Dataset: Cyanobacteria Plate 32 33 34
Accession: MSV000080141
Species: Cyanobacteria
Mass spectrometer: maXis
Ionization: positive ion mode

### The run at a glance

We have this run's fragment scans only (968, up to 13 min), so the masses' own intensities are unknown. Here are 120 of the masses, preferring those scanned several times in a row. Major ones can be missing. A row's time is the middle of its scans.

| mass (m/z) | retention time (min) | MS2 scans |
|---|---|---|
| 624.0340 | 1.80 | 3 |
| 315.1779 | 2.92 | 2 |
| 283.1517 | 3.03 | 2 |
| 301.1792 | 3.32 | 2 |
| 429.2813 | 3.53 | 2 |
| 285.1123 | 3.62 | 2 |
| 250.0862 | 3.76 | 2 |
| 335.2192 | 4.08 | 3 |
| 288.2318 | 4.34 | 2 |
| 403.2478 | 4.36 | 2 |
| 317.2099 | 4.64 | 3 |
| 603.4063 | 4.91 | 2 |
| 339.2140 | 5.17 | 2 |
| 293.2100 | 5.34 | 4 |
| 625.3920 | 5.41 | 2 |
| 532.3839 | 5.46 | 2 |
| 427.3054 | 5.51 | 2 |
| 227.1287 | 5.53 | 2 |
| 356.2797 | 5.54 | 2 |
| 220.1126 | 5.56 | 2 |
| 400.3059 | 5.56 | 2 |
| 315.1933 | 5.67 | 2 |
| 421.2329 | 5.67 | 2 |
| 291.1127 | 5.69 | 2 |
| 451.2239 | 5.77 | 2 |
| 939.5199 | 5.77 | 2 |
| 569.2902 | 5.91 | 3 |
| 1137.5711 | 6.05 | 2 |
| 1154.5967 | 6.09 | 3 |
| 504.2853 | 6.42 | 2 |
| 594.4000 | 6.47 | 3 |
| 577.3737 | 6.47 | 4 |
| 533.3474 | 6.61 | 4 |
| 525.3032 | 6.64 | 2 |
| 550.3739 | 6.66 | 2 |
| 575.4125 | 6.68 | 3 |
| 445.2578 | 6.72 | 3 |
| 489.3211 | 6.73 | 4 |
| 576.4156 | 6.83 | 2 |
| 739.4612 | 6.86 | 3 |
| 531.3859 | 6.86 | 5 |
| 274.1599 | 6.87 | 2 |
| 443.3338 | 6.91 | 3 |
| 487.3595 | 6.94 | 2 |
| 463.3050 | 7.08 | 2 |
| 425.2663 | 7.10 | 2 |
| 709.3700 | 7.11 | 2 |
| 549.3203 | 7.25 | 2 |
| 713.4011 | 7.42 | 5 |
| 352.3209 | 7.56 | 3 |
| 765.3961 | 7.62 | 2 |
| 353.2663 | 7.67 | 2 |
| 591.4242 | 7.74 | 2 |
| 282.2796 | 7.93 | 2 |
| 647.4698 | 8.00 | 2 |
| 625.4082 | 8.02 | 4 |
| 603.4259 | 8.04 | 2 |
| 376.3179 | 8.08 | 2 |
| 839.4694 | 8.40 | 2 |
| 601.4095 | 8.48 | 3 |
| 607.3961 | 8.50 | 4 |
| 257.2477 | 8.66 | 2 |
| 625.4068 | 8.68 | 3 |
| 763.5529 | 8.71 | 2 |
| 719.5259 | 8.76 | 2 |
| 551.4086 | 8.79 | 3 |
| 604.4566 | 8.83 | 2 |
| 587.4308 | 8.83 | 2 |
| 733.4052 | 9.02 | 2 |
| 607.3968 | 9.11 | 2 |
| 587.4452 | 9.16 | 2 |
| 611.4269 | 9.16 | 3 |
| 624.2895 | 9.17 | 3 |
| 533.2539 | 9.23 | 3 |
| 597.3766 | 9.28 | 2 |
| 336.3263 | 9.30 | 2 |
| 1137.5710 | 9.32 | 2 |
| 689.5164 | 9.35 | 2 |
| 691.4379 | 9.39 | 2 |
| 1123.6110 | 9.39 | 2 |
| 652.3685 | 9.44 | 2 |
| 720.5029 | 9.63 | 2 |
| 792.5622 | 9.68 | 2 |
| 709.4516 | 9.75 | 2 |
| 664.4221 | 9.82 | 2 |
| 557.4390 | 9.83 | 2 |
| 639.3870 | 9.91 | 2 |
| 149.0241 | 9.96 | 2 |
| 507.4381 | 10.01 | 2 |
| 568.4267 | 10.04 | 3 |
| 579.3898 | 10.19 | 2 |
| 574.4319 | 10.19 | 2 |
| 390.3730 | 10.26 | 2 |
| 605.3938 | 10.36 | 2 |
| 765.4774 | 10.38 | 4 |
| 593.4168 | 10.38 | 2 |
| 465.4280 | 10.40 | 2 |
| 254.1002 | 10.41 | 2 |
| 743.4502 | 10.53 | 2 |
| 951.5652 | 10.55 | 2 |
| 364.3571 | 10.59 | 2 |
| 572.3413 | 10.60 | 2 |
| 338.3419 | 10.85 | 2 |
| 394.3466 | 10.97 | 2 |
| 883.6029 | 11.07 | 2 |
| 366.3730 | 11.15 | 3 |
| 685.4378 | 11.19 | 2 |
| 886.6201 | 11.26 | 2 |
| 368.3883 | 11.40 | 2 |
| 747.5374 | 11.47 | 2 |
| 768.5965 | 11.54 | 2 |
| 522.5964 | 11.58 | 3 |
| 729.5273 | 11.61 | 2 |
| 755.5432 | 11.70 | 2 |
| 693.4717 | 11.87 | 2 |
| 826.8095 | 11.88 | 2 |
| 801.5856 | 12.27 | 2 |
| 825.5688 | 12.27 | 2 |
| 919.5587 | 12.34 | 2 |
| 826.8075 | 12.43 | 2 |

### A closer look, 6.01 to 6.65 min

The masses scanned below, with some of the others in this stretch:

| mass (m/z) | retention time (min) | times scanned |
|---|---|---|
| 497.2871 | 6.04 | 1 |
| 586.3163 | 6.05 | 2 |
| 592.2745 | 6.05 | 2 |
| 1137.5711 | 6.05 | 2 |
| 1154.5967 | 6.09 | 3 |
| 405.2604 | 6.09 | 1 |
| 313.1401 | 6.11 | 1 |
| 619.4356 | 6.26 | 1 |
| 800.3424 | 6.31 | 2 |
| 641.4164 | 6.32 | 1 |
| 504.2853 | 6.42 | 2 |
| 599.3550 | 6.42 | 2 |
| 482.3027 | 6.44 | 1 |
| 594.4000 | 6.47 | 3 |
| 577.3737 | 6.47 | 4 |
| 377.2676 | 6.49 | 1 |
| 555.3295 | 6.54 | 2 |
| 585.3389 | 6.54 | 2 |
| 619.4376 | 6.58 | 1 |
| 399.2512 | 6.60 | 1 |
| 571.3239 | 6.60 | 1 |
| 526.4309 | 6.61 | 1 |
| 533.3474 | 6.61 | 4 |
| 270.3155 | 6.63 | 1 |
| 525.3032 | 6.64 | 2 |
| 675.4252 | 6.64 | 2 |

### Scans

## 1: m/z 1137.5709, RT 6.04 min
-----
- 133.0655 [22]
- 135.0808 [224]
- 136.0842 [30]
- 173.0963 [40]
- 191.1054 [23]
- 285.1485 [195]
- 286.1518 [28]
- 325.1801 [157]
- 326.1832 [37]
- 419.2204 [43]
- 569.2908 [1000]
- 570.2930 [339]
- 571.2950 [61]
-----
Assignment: Composition C72H81O12+; not identified further. Another ion of the same compound would help confirm this. Some main peaks are unassigned, so the spectrum may be mixed.

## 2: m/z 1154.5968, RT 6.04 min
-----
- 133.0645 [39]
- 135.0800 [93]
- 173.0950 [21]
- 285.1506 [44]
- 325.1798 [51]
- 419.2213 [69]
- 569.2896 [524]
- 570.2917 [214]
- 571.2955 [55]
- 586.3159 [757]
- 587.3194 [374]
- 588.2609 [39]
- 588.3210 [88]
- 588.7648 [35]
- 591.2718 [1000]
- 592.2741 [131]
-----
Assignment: Composition C72H84NO12+; not identified further. Another ion of the same compound would help confirm this. Some main peaks are unassigned, so the spectrum may be mixed.

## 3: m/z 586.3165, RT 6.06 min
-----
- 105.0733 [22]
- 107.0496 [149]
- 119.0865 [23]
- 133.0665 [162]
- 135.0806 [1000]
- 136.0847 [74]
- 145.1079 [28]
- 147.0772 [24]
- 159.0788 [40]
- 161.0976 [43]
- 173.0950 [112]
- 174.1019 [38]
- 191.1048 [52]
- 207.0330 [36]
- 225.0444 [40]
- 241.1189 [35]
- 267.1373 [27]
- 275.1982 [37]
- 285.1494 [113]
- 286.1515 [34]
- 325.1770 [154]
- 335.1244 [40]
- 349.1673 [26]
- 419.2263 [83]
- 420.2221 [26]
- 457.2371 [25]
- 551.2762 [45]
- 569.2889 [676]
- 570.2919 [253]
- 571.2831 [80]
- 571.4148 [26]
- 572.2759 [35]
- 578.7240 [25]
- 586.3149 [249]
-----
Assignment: Ion formula probably C36H44NO6+. Another ion of the same compound would help confirm this.
Assigned peaks:
- 107.0496 C7H7O+
- 135.0806 C9H11O+
- 173.0950 C12H13O+
- 285.1494 C18H21O3+
- 551.2762 C36H39O5+ loss of H2O + NH3
- 569.2889 C36H41O6+ loss of NH3
- 586.3149 precursor

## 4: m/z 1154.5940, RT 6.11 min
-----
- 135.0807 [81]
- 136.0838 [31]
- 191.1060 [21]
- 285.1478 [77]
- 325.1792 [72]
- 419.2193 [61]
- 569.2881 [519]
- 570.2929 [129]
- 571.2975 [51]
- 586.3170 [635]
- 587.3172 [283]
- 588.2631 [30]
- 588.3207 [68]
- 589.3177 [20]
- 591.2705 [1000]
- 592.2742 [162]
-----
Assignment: Composition C72H84NO12+; not identified further. Another ion of the same compound would help confirm this. Some main peaks are unassigned, so the spectrum may be mixed.

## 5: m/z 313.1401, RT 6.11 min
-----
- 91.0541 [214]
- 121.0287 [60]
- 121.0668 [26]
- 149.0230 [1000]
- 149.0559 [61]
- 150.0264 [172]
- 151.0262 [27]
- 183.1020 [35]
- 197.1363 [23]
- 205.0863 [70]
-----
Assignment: Formula candidates: C14H21N2O6+, score 0.71. Top candidate: [M+H]+ of C14H20N2O6. Assuming C14H21N2O6+: assigned ions: 205.0863 C12H13O3+, 149.0559 C4H9N2O4+, 149.0230 C8H5O3+, 121.0287 C7H5O2+, 91.0541 C7H7+.

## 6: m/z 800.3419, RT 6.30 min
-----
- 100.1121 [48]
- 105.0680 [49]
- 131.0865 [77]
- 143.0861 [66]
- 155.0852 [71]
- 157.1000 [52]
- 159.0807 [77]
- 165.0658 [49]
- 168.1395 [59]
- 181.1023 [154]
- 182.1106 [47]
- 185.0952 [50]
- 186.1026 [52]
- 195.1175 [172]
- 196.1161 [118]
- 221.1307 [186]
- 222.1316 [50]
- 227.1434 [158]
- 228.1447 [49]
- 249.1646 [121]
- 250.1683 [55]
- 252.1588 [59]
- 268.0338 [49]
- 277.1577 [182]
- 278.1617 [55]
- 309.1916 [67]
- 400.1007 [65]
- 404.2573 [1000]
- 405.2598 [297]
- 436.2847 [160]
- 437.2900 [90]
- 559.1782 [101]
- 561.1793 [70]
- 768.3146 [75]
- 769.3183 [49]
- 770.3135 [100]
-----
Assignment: Fragments with one fitting formula: 155.0852 C12H11+, 143.0861 C11H11+, 131.0865 C10H11+.

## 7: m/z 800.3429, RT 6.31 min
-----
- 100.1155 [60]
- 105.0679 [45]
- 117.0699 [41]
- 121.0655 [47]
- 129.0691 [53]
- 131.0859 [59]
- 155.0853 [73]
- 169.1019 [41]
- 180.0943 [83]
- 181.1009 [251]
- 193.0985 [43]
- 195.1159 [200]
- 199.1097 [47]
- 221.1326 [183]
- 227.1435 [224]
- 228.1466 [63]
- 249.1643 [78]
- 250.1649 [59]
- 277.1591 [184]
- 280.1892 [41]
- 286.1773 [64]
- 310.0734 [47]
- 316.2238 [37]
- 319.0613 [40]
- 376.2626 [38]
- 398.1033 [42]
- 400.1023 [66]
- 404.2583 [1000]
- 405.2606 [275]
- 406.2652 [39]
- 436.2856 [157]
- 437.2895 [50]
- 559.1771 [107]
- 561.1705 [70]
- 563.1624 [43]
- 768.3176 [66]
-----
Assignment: Fragments with one fitting formula: 155.0853 C12H11+, 131.0859 C10H11+, 129.0691 C10H9+.

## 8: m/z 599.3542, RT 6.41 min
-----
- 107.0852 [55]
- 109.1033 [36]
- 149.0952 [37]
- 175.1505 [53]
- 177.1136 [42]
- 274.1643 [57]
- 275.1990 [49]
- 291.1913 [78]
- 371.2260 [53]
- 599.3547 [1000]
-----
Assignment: Composition C33H52NaO8+; not identified further. Another ion of the same compound would help confirm this.

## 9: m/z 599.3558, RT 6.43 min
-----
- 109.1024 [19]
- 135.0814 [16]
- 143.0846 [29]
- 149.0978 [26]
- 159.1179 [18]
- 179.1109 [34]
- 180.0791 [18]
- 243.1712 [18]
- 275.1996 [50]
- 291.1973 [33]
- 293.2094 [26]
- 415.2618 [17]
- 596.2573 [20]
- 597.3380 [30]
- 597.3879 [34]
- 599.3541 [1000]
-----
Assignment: Composition C33H52NaO8+; not identified further. Another ion of the same compound would help confirm this.

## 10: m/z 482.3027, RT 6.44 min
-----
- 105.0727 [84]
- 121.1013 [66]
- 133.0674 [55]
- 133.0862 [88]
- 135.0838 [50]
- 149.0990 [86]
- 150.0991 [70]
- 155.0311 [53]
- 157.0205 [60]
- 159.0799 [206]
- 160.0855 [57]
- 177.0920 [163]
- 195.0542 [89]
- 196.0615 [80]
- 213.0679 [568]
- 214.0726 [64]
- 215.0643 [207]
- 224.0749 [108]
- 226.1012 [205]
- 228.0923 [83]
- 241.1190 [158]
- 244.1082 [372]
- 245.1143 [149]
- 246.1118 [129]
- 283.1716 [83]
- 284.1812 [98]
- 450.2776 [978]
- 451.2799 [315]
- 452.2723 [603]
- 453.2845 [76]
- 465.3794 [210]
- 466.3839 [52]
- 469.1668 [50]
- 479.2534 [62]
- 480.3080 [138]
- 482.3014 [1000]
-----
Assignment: Mass differences fit CH4O to 450.2776. Fragments with one fitting formula: 133.0862 C6H13O3+, 121.1013 C9H13+.

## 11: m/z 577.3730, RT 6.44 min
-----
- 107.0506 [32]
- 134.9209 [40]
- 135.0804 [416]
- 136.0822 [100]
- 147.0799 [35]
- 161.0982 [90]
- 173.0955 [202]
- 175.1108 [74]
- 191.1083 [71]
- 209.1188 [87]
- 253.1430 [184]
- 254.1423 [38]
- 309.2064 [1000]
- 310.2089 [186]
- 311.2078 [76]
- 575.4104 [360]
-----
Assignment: Likely formula C33H52O8 ([M+H]+, ion C33H53O8+).
Ranked candidates for C33H52O8 [M+H]+:
- CCCCOCCOCC(O)COc1ccc(C(C)(C)c2ccc(OCC(O)COCCOCCCC)cc2)cc1 (in silico), p=0.17
- other, p=0.83
Assigned peaks:
- 135.0804 C9H11O+
- 173.0955 C12H13O+
- 175.1108 C12H15O+
- 253.1430 C14H21O4+
- 309.2064 C18H29O4+
- 311.2078 C14H31O7+

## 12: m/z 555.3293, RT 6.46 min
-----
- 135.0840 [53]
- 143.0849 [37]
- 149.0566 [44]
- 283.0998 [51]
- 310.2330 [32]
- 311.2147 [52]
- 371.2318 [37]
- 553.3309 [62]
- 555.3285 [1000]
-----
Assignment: Composition C31H48NaO7+; not identified further. Another ion of the same compound would help confirm this.

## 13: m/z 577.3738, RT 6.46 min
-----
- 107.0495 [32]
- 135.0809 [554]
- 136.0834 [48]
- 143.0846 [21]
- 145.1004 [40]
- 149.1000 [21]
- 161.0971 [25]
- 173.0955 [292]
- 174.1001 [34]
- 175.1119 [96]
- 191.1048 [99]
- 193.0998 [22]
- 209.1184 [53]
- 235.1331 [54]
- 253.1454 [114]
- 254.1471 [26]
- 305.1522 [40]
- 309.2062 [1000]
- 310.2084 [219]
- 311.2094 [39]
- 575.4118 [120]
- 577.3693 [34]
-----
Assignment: Likely formula C33H52O8 ([M+H]+, ion C33H53O8+).
Ranked candidates for C33H52O8 [M+H]+:
- CCCCOCCOCC(O)COc1ccc(C(C)(C)c2ccc(OCC(O)COCCOCCCC)cc2)cc1 (in silico), p=0.17
- other, p=0.83
Assigned peaks:
- 135.0809 C9H11O+
- 145.1004 C11H13+
- 173.0955 C12H13O+
- 175.1119 C12H15O+
- 209.1184 C12H17O3+
- 235.1331 C14H19O3+
- 309.2062 C18H29O4+
- 577.3693 precursor

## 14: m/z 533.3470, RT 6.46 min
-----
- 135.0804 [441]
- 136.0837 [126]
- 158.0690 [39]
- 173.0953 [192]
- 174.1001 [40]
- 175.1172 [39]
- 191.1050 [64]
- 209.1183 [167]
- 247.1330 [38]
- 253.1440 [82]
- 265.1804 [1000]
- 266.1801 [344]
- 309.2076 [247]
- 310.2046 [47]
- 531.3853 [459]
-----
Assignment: Tentatively CCCCOCCOCC(O)COc1ccc(C(C)(C)c2ccc(OCC(O)COCCCC)cc2)cc1 or a related isomer (C31H48O7, [M+H]+).
Ranked candidates for C31H48O7 [M+H]+:
- CCCCOCCOCC(O)COc1ccc(C(C)(C)c2ccc(OCC(O)COCCCC)cc2)cc1, p=0.35
- CC(C)COCCOCC(O)COc1ccc(C(C)(C)c2ccc(OCC(O)COCC(C)C)cc2)cc1 (in silico), p=0.03
- other, p=0.62
Assigned peaks:
- 135.0804 C9H11O+
- 173.0953 C12H13O+
- 209.1183 C12H17O3+
- 253.1440 C14H21O4+
- 265.1804 C16H25O3+
- 309.2076 C18H29O4+

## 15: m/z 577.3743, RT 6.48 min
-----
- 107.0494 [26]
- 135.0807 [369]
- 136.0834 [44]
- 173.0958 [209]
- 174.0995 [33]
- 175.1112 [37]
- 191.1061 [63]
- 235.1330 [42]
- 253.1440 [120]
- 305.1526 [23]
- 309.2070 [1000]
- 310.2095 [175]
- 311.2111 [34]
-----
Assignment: Ion formula probably C33H53O8+.
Assigned peaks:
- 135.0807 C9H11O+
- 173.0958 C12H13O+
- 191.1061 C12H15O2+
- 235.1330 C14H19O3+
- 253.1440 C14H21O4+
- 309.2070 C18H29O4+

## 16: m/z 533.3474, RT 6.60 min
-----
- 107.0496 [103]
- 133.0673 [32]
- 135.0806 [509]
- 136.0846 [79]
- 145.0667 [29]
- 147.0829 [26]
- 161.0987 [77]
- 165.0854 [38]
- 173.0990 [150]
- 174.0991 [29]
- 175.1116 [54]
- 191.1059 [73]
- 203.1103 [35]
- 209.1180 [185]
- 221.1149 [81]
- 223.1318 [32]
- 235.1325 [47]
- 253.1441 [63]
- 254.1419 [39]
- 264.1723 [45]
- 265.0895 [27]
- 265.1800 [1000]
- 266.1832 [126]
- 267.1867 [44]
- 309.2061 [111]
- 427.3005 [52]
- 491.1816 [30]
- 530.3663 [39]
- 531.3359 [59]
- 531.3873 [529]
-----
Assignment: Tentatively CCCCOCCOCC(O)COc1ccc(C(C)(C)c2ccc(OCC(O)COCCCC)cc2)cc1 or a related isomer (C31H48O7, [M+H]+).
Ranked candidates for C31H48O7 [M+H]+:
- CCCCOCCOCC(O)COc1ccc(C(C)(C)c2ccc(OCC(O)COCCCC)cc2)cc1, p=0.35
- CC(C)COCCOCC(O)COc1ccc(C(C)(C)c2ccc(OCC(O)COCC(C)C)cc2)cc1 (in silico), p=0.03
- other, p=0.62
Assigned peaks:
- 107.0496 C7H7O+
- 135.0806 C9H11O+
- 175.1116 C12H15O+
- 191.1059 C12H15O2+
- 209.1180 C12H17O3+
- 235.1325 C14H19O3+
- 253.1441 C14H21O4+
- 265.1800 C16H25O3+
- 309.2061 C18H29O4+

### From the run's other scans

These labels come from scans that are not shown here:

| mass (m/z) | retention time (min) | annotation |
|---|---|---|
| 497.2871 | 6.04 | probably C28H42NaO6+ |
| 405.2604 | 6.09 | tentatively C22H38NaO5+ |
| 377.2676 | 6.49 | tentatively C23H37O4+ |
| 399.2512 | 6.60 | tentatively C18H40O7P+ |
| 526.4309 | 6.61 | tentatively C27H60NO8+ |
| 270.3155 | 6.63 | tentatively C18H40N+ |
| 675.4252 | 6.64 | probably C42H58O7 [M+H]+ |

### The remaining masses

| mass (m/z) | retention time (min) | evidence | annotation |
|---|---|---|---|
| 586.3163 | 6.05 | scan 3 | tentatively C36H44NO6+ |
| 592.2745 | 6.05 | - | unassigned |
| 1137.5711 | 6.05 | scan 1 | probably C72H81O12+ (the spectrum may be mixed) |
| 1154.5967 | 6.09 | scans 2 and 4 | probably C72H84NO12+ (the spectrum may be mixed) |
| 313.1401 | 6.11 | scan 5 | unassigned |
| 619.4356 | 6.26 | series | likely an ethoxylated polymer, one of a series 44.026 Da apart in neutral mass |
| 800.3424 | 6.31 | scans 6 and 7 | unassigned |
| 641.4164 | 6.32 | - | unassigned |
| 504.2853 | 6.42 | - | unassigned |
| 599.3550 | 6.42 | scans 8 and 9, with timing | probably [M+Na]+ of the molecule that gives 577.3737 (C33H52O8) |
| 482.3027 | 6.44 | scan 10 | unassigned |
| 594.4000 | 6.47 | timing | probably [M+NH4]+ of the molecule that gives 577.3737 (C33H52O8) |
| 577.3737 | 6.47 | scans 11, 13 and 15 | probably C33H52O8 [M+H]+ |
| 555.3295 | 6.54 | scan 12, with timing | probably [M+Na]+ of the molecule that gives 533.3474 (C31H48O7), usually a lab contaminant |
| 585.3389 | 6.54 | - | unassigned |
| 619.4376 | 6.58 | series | likely an ethoxylated polymer, one of a series 44.026 Da apart in neutral mass |
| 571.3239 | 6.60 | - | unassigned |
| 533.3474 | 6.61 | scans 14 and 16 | tentatively CCCCOCCOCC(O)COc1ccc(C(C)(C)c2ccc(OCC(O)COCCCC)cc2)cc1 or an isomer, C31H48O7 [M+H]+, usually a lab contaminant |
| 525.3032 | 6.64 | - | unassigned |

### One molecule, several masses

- At 6.47 min, 3 masses probably come from one molecule, C33H52O8: 577.3737 [M+H]+, 599.3550 [M+Na]+ and 594.4000 [M+NH4]+.
- At 6.61 min, 2 masses probably come from one molecule, tentatively CCCCOCCOCC(O)COc1ccc(C(C)(C)c2ccc(OCC(O)COCCCC)cc2)cc1 or an isomer (C31H48O7), usually a lab contaminant: 533.3474 [M+H]+ and 555.3295 [M+Na]+.